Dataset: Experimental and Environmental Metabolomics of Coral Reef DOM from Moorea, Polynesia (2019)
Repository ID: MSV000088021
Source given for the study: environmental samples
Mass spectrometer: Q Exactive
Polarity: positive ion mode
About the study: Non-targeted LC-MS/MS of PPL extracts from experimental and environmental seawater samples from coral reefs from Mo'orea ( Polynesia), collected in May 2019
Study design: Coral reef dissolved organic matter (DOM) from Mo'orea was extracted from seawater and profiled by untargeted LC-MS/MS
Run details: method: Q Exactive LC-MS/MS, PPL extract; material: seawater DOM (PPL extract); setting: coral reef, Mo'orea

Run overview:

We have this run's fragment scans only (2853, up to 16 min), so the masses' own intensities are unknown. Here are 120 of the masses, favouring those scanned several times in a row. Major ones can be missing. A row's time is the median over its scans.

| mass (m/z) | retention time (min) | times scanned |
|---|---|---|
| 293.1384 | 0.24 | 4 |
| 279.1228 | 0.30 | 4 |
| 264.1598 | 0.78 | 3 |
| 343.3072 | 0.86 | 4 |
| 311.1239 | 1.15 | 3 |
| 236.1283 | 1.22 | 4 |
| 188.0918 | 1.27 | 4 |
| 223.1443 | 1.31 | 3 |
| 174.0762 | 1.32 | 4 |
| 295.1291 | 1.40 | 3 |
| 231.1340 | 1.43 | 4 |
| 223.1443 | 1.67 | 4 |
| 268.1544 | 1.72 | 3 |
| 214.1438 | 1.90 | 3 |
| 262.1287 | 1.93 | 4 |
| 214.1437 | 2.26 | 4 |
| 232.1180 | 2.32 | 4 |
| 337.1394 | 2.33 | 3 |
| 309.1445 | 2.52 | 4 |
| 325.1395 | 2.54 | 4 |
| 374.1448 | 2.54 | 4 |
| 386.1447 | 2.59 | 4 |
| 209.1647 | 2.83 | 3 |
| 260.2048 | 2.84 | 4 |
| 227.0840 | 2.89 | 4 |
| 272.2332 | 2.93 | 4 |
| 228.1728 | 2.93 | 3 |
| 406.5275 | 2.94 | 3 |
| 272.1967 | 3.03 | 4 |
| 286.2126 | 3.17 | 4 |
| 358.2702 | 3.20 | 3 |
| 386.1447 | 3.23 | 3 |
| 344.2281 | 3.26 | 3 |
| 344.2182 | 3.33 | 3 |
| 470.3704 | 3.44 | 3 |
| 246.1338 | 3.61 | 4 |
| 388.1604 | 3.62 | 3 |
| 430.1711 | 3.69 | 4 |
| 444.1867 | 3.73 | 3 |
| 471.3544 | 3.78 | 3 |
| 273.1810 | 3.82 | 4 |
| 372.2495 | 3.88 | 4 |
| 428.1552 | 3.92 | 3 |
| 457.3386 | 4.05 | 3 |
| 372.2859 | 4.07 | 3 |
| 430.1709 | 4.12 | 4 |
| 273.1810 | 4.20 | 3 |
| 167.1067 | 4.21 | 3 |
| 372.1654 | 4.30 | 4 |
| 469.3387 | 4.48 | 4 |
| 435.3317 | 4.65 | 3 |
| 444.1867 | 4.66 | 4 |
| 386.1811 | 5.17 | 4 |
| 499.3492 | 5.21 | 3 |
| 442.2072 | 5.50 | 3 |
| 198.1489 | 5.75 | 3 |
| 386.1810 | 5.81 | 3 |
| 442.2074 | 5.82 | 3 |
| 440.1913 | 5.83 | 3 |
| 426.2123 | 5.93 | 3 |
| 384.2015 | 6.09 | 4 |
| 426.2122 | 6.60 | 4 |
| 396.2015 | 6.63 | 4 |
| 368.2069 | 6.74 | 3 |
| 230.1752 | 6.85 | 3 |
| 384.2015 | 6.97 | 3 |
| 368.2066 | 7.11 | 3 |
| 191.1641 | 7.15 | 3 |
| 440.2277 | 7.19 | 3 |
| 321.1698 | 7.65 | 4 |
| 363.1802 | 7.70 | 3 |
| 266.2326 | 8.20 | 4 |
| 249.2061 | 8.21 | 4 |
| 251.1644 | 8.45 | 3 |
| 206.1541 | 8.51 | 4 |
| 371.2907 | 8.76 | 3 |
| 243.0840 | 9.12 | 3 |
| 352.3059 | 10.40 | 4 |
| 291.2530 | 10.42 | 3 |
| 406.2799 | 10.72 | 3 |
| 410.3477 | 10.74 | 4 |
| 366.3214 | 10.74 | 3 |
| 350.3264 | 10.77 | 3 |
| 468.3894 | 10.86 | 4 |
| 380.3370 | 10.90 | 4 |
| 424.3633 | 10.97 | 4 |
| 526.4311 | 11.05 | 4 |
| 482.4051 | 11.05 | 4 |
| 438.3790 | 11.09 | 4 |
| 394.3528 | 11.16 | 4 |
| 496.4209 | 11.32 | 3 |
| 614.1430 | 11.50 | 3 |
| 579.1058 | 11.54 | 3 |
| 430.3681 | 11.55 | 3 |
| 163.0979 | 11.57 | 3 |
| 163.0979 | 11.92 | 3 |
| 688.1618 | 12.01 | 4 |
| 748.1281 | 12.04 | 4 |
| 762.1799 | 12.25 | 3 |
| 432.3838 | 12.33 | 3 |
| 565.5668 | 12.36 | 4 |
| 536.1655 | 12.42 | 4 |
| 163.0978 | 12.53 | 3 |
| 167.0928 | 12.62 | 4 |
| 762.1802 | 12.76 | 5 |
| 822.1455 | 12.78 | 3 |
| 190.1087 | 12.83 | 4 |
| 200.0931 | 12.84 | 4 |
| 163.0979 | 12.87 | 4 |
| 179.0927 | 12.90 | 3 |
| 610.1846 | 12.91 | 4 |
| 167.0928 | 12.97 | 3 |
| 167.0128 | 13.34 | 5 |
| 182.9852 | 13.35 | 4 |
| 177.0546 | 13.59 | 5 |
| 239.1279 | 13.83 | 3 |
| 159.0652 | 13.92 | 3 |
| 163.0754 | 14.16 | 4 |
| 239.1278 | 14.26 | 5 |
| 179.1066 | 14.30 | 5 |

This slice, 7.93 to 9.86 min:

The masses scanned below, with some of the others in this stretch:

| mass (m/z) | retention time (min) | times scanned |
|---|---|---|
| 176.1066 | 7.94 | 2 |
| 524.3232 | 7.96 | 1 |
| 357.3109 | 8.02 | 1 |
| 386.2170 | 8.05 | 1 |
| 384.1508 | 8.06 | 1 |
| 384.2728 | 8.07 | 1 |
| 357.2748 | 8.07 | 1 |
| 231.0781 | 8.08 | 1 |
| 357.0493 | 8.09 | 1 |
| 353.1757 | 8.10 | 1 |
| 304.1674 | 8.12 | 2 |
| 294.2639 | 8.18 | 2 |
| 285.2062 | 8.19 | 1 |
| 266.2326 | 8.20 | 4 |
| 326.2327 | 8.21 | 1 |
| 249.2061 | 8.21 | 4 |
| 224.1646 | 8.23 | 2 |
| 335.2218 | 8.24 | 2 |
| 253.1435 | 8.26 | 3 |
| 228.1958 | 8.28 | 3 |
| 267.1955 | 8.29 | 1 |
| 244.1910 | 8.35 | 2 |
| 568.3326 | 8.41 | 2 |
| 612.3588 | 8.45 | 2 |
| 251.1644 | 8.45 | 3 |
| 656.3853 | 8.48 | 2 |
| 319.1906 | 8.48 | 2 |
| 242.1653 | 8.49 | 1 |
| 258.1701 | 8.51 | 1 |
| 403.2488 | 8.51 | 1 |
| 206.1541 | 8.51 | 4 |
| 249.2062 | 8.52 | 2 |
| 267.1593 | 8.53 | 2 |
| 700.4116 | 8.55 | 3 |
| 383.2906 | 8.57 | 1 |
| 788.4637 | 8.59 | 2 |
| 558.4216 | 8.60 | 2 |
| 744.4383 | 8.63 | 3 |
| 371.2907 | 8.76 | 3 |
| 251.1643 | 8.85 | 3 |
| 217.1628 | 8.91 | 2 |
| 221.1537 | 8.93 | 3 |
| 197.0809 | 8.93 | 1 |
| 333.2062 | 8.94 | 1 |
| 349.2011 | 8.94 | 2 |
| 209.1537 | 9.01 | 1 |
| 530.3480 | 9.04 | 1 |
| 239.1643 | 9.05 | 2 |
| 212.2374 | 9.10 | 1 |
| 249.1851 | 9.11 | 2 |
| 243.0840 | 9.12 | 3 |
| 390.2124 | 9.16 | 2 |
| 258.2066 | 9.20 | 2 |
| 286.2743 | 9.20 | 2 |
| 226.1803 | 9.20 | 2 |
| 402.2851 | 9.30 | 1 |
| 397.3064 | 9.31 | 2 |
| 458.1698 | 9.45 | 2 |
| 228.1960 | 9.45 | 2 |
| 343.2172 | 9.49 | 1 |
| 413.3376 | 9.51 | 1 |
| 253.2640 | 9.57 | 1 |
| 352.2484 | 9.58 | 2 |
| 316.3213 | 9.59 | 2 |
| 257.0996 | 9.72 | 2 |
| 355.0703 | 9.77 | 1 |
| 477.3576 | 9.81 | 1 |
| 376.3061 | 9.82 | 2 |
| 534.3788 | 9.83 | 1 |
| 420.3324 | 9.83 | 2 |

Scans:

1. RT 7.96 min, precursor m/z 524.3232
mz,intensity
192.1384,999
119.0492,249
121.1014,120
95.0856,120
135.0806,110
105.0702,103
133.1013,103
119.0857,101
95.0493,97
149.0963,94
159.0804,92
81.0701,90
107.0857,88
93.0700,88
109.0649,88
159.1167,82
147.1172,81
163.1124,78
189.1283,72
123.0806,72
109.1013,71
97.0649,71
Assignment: By mass alone: 159.1167 C12H15+, 149.0963 C10H13O+, 147.1172 C11H15+, 135.0806 C9H11O+, 133.1013 C10H13+, 123.0806 C8H11O+, 121.1014 C9H13+, 119.0857 C9H11+, 109.1013 C8H13+, 109.0649 C7H9O+, 107.0857 C8H11+, 105.0702 C8H9+, 97.0649 C6H9O+, 95.0856 C7H11+, 95.0493 C6H7O+, 93.0700 C7H9+, 81.0701 C6H9+. Formula candidates: C28H46NO8+, score 0.16. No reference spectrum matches.

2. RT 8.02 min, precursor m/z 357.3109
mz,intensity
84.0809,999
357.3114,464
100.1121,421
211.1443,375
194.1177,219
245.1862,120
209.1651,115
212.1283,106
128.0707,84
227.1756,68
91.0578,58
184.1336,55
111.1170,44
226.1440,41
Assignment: Likely formula C20H40N2O3 ([M+H]+, ion C20H41N2O3+). Likely class: Fatty Acyls.
Annotated peaks: 84.0809: C5H10N+; 100.1121: C6H14N+; 111.1170: C8H15+; 128.0707: C6H10NO2+; 184.1336: C10H18NO2+ loss of C10H23NO; 194.1177: C11H16NO2+; 227.1756: C12H23N2O2+ loss of C8H18O; 245.1862: C12H25N2O3+ loss of C8H16; 357.3114: C20H41N2O3+ precursor

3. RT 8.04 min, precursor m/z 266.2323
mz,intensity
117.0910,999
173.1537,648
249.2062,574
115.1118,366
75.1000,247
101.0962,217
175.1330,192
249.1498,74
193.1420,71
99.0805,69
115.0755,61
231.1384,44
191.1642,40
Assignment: [M+NH4]+ of C13H28O4; a weak lead is Tri(propylene glycol) butyl ether, CCCCOCC(C)OCC(C)OCC(C)O or something close to it. Likely class: Organooxygen compounds.
Annotated peaks: 99.0805: C6H11O+; 101.0962: C6H13O+; 115.0755: C6H11O2+; 115.1118: C7H15O+; 117.0910: C6H13O2+; 173.1537: C10H21O2+; 191.1642: C10H23O3+ loss of C3H9NO; 249.2062: C13H29O4+ loss of NH3

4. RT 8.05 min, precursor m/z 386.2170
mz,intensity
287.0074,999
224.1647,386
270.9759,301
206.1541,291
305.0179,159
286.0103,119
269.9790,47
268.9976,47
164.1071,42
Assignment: The ion is C19H32NO7+. A better scan would help confirm this.

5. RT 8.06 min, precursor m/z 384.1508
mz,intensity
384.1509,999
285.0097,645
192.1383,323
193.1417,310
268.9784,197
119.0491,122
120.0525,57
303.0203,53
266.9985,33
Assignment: Reads as siloxane background ion. A better scan would help confirm this.

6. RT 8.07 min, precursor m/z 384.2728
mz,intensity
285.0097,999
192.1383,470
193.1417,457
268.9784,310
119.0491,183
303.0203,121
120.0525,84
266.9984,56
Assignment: The ion is C24H35N2O2+. What was isolated is the M+1 isotope of that ion.

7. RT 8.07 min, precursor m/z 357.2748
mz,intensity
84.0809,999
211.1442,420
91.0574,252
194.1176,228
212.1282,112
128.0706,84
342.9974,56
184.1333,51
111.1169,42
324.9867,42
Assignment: Tentative composition C19H37N2O4+.
Annotated peaks: 84.0809: C5H10N+; 111.1169: C8H15+; 128.0706: C6H10NO2+; 184.1333: C10H18NO2+ loss of C9H19NO2; 194.1176: C11H16NO2+; 211.1442: C11H19N2O2+ loss of C8H18O2; 212.1282: C11H18NO3+ loss of C8H19NO

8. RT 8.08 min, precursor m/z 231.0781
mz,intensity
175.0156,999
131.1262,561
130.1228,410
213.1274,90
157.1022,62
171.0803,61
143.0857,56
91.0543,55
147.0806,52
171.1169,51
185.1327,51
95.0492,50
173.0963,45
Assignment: Losses from the precursor: C4H8 to 175.0156. By mass alone: 143.0857 C11H11+, 95.0492 C6H7O+, 91.0543 C7H7+. No formula scored well. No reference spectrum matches.

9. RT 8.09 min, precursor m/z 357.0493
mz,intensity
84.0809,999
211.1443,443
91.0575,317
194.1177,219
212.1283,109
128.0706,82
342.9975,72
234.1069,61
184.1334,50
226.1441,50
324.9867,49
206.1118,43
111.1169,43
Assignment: By mass alone: 128.0706 C6H10NO2+, 84.0809 C5H10N+. Possible markers: 84.0809 (lysine or pipecolate immonium). No formula scored well. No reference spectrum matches.

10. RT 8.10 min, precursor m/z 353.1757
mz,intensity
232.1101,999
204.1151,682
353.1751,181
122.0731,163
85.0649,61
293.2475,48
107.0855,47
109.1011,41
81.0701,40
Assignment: Likely formula C16H30Cl2N2O2 ([M+H]+, ion C16H31Cl2N2O2+). A better scan would help confirm this.
Annotated peaks: 81.0701: C6H9+; 85.0649: C5H9O+; 107.0855: C8H11+; 109.1011: C8H13+; 122.0731: C5H13ClN+; 204.1151: C10H19ClNO+ loss of C6H12ClNO; 232.1101: C11H19ClNO2+ loss of C5H12ClN; 353.1751: C16H31Cl2N2O2+ precursor
Structure candidates for C16H30Cl2N2O2 [M+H]+, most likely first: O=C(CCCCC(=O)NCCCCCCl)NCCCCCCl (in silico): 0.12; something else: 0.88

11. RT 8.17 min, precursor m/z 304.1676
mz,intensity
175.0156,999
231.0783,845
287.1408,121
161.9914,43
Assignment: Likely formula C14H23O4P ([M+NH4]+, ion C14H27NO4P+).
Annotated peaks: 175.0156: C6H8O4P+ loss of C8H19N; 231.0783: C10H16O4P+ loss of C4H11N; 287.1408: C14H24O4P+ loss of NH3
Structure candidates for C14H23O4P [M+NH4]+, most likely first: dibutyl phenyl phosphate, CCCCOP(=O)(OCCCC)Oc1ccccc1: 0.10; (2,4-ditert-butylphenyl) dihydrogen phosphate, CC(C)(C)c1ccc(OP(=O)(O)O)c(C(C)(C)C)c1: 0.09; (3,5-ditert-butylphenyl) dihydrogen phosphate, CC(C)(C)c1cc(OP(=O)(O)O)cc(C(C)(C)C)c1: 0.05; something else: 0.76

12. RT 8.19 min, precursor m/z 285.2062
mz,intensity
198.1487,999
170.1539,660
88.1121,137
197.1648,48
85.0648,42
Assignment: The ion is C16H29O4+. A better scan would help confirm this. Some main peaks are unassigned, so the spectrum may be mixed.

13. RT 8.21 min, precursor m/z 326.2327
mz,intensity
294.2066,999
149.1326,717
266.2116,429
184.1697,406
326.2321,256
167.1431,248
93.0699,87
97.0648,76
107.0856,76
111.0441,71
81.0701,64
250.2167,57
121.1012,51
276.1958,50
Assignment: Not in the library, but it fragments like FA 11:1 amide of valine offset by +42.0106 = +C2H2O. Ion C18H32NO4+, neutral C18H31NO4. The link is tentative.
Annotated peaks: 81.0701: C6H9+; 93.0699: C7H9+; 97.0648: C6H9O+; 107.0856: C8H11+; 121.1012: C9H13+; 149.1326: C11H17+ loss of C7H15NO4; 167.1431: C11H19O+ loss of C7H13NO3; 266.2116: C16H28NO2+ loss of C2H4O2; 294.2066: C17H28NO3+ loss of CH4O; 326.2321: C18H32NO4+ precursor

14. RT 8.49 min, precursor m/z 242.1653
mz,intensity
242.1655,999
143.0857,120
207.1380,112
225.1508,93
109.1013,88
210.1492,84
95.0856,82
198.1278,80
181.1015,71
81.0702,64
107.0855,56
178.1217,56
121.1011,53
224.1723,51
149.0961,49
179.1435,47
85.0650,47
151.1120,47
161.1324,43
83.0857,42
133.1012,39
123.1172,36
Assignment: By mass alone: 161.1324 C12H17+, 143.0857 C11H11+, 133.1012 C10H13+, 121.1011 C9H13+, 109.1013 C8H13+, 107.0855 C8H11+, 95.0856 C7H11+, 83.0857 C6H11+, 81.0702 C6H9+. No formula scored well. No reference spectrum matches.

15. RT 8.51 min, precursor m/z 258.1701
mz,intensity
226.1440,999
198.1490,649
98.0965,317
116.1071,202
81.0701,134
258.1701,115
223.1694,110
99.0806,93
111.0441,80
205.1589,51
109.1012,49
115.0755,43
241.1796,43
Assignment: Likely formula C13H23NO4 ([M+H]+, ion C13H24NO4+).
Annotated peaks: 81.0701: C6H9+ loss of C7H15NO4; 98.0965: C6H12N+ loss of C7H12O4; 99.0806: C6H11O+ loss of C7H13NO3; 109.1012: C8H13+ loss of C5H11NO4; 111.0441: C6H7O2+ loss of C7H17NO2; 115.0755: C6H11O2+ loss of C7H13NO2; 116.1071: C6H14NO+ loss of C7H10O3; 198.1490: C11H20NO2+ loss of C2H4O2; 226.1440: C12H20NO3+ loss of CH4O; 258.1701: C13H24NO4+ precursor

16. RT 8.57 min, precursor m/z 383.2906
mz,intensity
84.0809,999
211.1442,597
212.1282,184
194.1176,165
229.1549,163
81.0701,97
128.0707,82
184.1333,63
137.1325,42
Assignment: Tentative composition C21H39N2O4+.
Annotated peaks: 81.0701: C6H9+; 84.0809: C5H10N+; 128.0707: C6H10NO2+; 137.1325: C10H17+; 184.1333: C10H18NO2+ loss of C11H21NO2; 194.1176: C11H16NO2+ loss of C10H23NO2; 211.1442: C11H19N2O2+ loss of C10H20O2; 212.1282: C11H18NO3+ loss of C10H21NO; 229.1549: C11H21N2O3+ loss of C10H18O

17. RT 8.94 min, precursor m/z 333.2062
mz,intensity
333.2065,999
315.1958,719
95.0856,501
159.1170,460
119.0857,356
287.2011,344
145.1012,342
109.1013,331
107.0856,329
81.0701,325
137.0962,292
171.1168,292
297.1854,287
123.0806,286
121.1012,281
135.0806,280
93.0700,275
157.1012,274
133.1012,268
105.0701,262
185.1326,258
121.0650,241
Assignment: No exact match. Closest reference: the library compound, CC1CCC2(CO)C(C(=O)O)=CCCC2C1(C)CCC(CO)CCO ([M+H-2H2O]+ 319.2268), shifted by +13.9793 (+O -H2). That gives C20H29O4+. Treat the relationship as a lead only.
Annotated peaks: 81.0701: C6H9+; 93.0700: C7H9+; 95.0856: C7H11+; 105.0701: C8H9+; 107.0856: C8H11+; 109.1013: C8H13+; 119.0857: C9H11+; 121.0650: C8H9O+; 121.1012: C9H13+; 123.0806: C8H11O+; 133.1012: C10H13+; 135.0806: C9H11O+ loss of C11H18O3; 137.0962: C9H13O+ loss of C11H16O3; 145.1012: C11H13+ loss of C9H16O4; 157.1012: C12H13+ loss of C8H16O4; 159.1170: C12H15+ loss of C8H14O4; 171.1168: C13H15+ loss of C7H14O4; 185.1326: C14H17+ loss of C6H12O4; 287.2011: C19H27O2+ loss of CH2O2; 297.1854: C20H25O2+ loss of 2 H2O; 315.1958: C20H27O3+ loss of H2O; 333.2065: C20H29O4+ precursor

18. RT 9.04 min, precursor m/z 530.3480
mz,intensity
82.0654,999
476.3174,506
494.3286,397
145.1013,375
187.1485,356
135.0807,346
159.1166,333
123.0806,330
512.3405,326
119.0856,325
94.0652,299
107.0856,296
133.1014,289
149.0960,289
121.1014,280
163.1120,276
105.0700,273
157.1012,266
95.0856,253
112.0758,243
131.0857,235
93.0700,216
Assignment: The ion is C31H48NO6+.
Annotated peaks: 82.0654: C5H8N+; 93.0700: C7H9+; 94.0652: C6H8N+; 95.0856: C7H11+; 105.0700: C8H9+; 107.0856: C8H11+; 112.0758: C6H10NO+; 119.0856: C9H11+; 121.1014: C9H13+; 123.0806: C8H11O+; 131.0857: C10H11+; 133.1014: C10H13+; 135.0807: C9H11O+; 145.1013: C11H13+; 149.0960: C10H13O+; 157.1012: C12H13+; 159.1166: C12H15+; 163.1120: C11H15O+; 187.1485: C14H19+; 476.3174: C31H42NO3+ loss of 3 H2O

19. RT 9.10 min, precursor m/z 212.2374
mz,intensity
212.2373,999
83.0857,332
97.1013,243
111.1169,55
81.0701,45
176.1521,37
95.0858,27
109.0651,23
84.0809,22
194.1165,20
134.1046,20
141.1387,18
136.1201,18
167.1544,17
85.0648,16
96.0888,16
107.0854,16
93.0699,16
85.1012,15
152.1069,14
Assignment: The ion is C14H30N+.
Annotated peaks: 81.0701: C6H9+; 83.0857: C6H11+ loss of C8H19N; 84.0809: C5H10N+ loss of C9H20; 85.1012: C6H13+ loss of C8H17N; 95.0858: C7H11+; 97.1013: C7H13+ loss of C7H17N; 111.1169: C8H15+ loss of C6H15N; 212.2373: C14H30N+ precursor

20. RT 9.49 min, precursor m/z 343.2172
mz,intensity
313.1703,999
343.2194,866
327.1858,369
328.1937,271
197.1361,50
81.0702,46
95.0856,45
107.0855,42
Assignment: Formula candidates: C24H27N2+, score 0.57. If C24H27N2+: fragments: 327.1858 C23H23N2+, 313.1703 C22H21N2+, 107.0855 C8H11+, 95.0856 C7H11+, 81.0702 C6H9+. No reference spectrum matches.

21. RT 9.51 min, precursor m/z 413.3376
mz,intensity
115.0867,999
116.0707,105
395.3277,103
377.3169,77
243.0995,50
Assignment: Likely formula C23H44N2O4 ([M+H]+, ion C23H45N2O4+). Likely class: Carboxylic acids and derivatives.
Annotated peaks: 115.0867: C5H11N2O+; 116.0707: C5H10NO2+; 377.3169: C23H41N2O2+ loss of 2 H2O; 395.3277: C23H43N2O3+ loss of H2O

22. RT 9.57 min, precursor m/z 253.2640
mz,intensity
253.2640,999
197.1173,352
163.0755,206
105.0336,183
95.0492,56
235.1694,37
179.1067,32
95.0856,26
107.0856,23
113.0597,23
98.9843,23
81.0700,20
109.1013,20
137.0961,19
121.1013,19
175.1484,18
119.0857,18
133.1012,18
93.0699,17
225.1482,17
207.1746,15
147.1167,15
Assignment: By mass alone: 109.1013 C8H13+, 95.0856 C7H11+, 81.0700 C6H9+. No formula scored well. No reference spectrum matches.

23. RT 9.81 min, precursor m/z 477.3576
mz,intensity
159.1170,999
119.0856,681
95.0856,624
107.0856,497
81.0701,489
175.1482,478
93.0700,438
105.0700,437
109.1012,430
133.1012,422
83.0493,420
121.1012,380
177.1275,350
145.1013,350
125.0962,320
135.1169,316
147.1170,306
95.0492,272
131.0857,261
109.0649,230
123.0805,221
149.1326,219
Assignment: Likely formula C29H48O5 ([M+H]+, ion C29H49O5+).
Annotated peaks: 81.0701: C6H9+; 83.0493: C5H7O+; 93.0700: C7H9+; 95.0492: C6H7O+; 95.0856: C7H11+; 105.0700: C8H9+; 107.0856: C8H11+; 109.0649: C7H9O+; 109.1012: C8H13+; 119.0856: C9H11+; 121.1012: C9H13+; 123.0805: C8H11O+; 125.0962: C8H13O+; 131.0857: C10H11+; 133.1012: C10H13+; 135.1169: C10H15+; 145.1013: C11H13+; 147.1170: C11H15+; 149.1326: C11H17+; 159.1170: C12H15+; 175.1482: C13H19+; 177.1275: C12H17O+

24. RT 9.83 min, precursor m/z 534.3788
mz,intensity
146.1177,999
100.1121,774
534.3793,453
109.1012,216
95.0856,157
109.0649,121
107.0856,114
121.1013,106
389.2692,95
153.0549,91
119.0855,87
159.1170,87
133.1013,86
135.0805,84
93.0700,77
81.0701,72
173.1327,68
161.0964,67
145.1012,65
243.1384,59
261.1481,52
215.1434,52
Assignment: The ion is C31H52NO6+.
Annotated peaks: 81.0701: C6H9+; 93.0700: C7H9+; 95.0856: C7H11+; 100.1121: C6H14N+; 107.0856: C8H11+; 109.0649: C7H9O+; 109.1012: C8H13+; 119.0855: C9H11+; 121.1013: C9H13+; 133.1013: C10H13+; 135.0805: C9H11O+; 145.1012: C11H13+; 146.1177: C7H16NO2+; 153.0549: C8H9O3+; 159.1170: C12H15+; 161.0964: C11H13O+; 173.1327: C13H17+; 215.1434: C15H19O+; 243.1384: C16H19O2+; 261.1481: C16H21O3+; 389.2692: C24H37O4+ loss of C7H15NO2; 534.3793: C31H52NO6+ precursor

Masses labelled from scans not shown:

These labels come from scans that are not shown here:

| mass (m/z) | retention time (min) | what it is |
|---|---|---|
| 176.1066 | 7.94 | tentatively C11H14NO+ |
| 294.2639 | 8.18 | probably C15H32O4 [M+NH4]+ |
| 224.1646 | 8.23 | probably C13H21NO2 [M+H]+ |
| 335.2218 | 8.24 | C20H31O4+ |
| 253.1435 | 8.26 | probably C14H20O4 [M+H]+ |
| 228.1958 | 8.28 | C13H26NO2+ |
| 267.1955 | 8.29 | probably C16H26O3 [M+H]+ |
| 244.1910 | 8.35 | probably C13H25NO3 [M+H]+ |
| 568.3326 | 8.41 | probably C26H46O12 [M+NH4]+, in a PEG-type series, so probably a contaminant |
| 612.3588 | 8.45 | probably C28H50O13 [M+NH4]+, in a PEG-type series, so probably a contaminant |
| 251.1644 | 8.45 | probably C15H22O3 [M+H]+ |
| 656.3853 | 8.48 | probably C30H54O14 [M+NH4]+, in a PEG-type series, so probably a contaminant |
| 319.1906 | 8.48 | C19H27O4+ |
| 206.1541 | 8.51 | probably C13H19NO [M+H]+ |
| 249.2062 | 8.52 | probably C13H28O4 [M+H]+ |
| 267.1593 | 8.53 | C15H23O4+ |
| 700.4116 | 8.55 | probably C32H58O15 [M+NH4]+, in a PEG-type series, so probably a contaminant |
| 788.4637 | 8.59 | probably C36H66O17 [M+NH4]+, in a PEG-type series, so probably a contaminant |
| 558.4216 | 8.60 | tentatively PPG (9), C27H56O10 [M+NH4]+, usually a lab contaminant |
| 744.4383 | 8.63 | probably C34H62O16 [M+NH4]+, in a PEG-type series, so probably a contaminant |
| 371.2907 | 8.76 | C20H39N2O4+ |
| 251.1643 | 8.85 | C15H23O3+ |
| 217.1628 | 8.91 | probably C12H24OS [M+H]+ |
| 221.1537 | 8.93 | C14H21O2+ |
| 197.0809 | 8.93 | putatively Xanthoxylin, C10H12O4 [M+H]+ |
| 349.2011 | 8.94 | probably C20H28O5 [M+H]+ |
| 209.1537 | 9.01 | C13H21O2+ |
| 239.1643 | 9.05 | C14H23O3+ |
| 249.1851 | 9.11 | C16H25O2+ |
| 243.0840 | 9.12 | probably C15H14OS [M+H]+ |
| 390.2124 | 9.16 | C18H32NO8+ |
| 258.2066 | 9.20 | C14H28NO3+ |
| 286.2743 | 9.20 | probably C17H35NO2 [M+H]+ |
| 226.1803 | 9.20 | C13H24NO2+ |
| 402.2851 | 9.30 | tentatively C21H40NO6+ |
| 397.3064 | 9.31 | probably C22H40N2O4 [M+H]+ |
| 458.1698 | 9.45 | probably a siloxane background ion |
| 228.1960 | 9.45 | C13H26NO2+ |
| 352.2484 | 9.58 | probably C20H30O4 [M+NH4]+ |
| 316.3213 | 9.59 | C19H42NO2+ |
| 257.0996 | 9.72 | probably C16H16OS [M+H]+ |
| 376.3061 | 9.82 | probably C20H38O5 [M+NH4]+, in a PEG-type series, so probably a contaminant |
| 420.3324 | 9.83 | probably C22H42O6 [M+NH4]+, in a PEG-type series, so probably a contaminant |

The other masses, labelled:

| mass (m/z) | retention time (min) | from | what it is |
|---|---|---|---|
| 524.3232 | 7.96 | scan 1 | unknown |
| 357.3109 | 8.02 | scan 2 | probably C20H40N2O3 [M+H]+ |
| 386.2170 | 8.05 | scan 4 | probably C19H32NO7+ |
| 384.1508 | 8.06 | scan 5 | probably a siloxane background ion |
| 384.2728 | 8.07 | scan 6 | perhaps an isotope peak of C24H35N2O2+ |
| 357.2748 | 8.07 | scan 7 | tentatively C19H37N2O4+ |
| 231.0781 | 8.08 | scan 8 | unknown |
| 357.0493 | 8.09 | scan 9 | unknown |
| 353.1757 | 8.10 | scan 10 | probably C16H30Cl2N2O2 [M+H]+ |
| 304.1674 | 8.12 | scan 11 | probably C14H23O4P [M+NH4]+ |
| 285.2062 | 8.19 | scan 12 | probably C16H29O4+ (the spectrum may be mixed) |
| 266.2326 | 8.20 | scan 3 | tentatively Tri(propylene glycol) butyl ether or an isomer, C13H28O4 [M+NH4]+, usually a lab contaminant |
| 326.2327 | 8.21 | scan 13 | C18H32NO4+ |
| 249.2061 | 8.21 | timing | probably [M+H]+ of the molecule that gives 266.2326 (tentatively Tri(propylene glycol) butyl ether or an isomer), usually a lab contaminant |
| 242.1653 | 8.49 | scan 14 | unknown |
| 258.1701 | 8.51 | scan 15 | probably C13H23NO4 [M+H]+ |
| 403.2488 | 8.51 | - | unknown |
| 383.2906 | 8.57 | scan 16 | tentatively C21H39N2O4+ |
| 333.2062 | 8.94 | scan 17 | C20H29O4+ |
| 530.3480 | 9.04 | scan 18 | C31H48NO6+ |
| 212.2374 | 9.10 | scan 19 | C14H30N+ |
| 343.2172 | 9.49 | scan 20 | unknown |
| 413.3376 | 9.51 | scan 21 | probably C23H44N2O4 [M+H]+ |
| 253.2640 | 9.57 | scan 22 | unknown |
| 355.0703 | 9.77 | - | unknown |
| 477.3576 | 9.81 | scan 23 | probably C29H48O5 [M+H]+ |
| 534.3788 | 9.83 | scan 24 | C31H52NO6+ |

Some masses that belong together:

- At 8.20 min, 2 masses probably come from one molecule, tentatively Tri(propylene glycol) butyl ether or an isomer (C13H28O4), usually a lab contaminant: 266.2326 [M+NH4]+ and 249.2061 [M+H]+.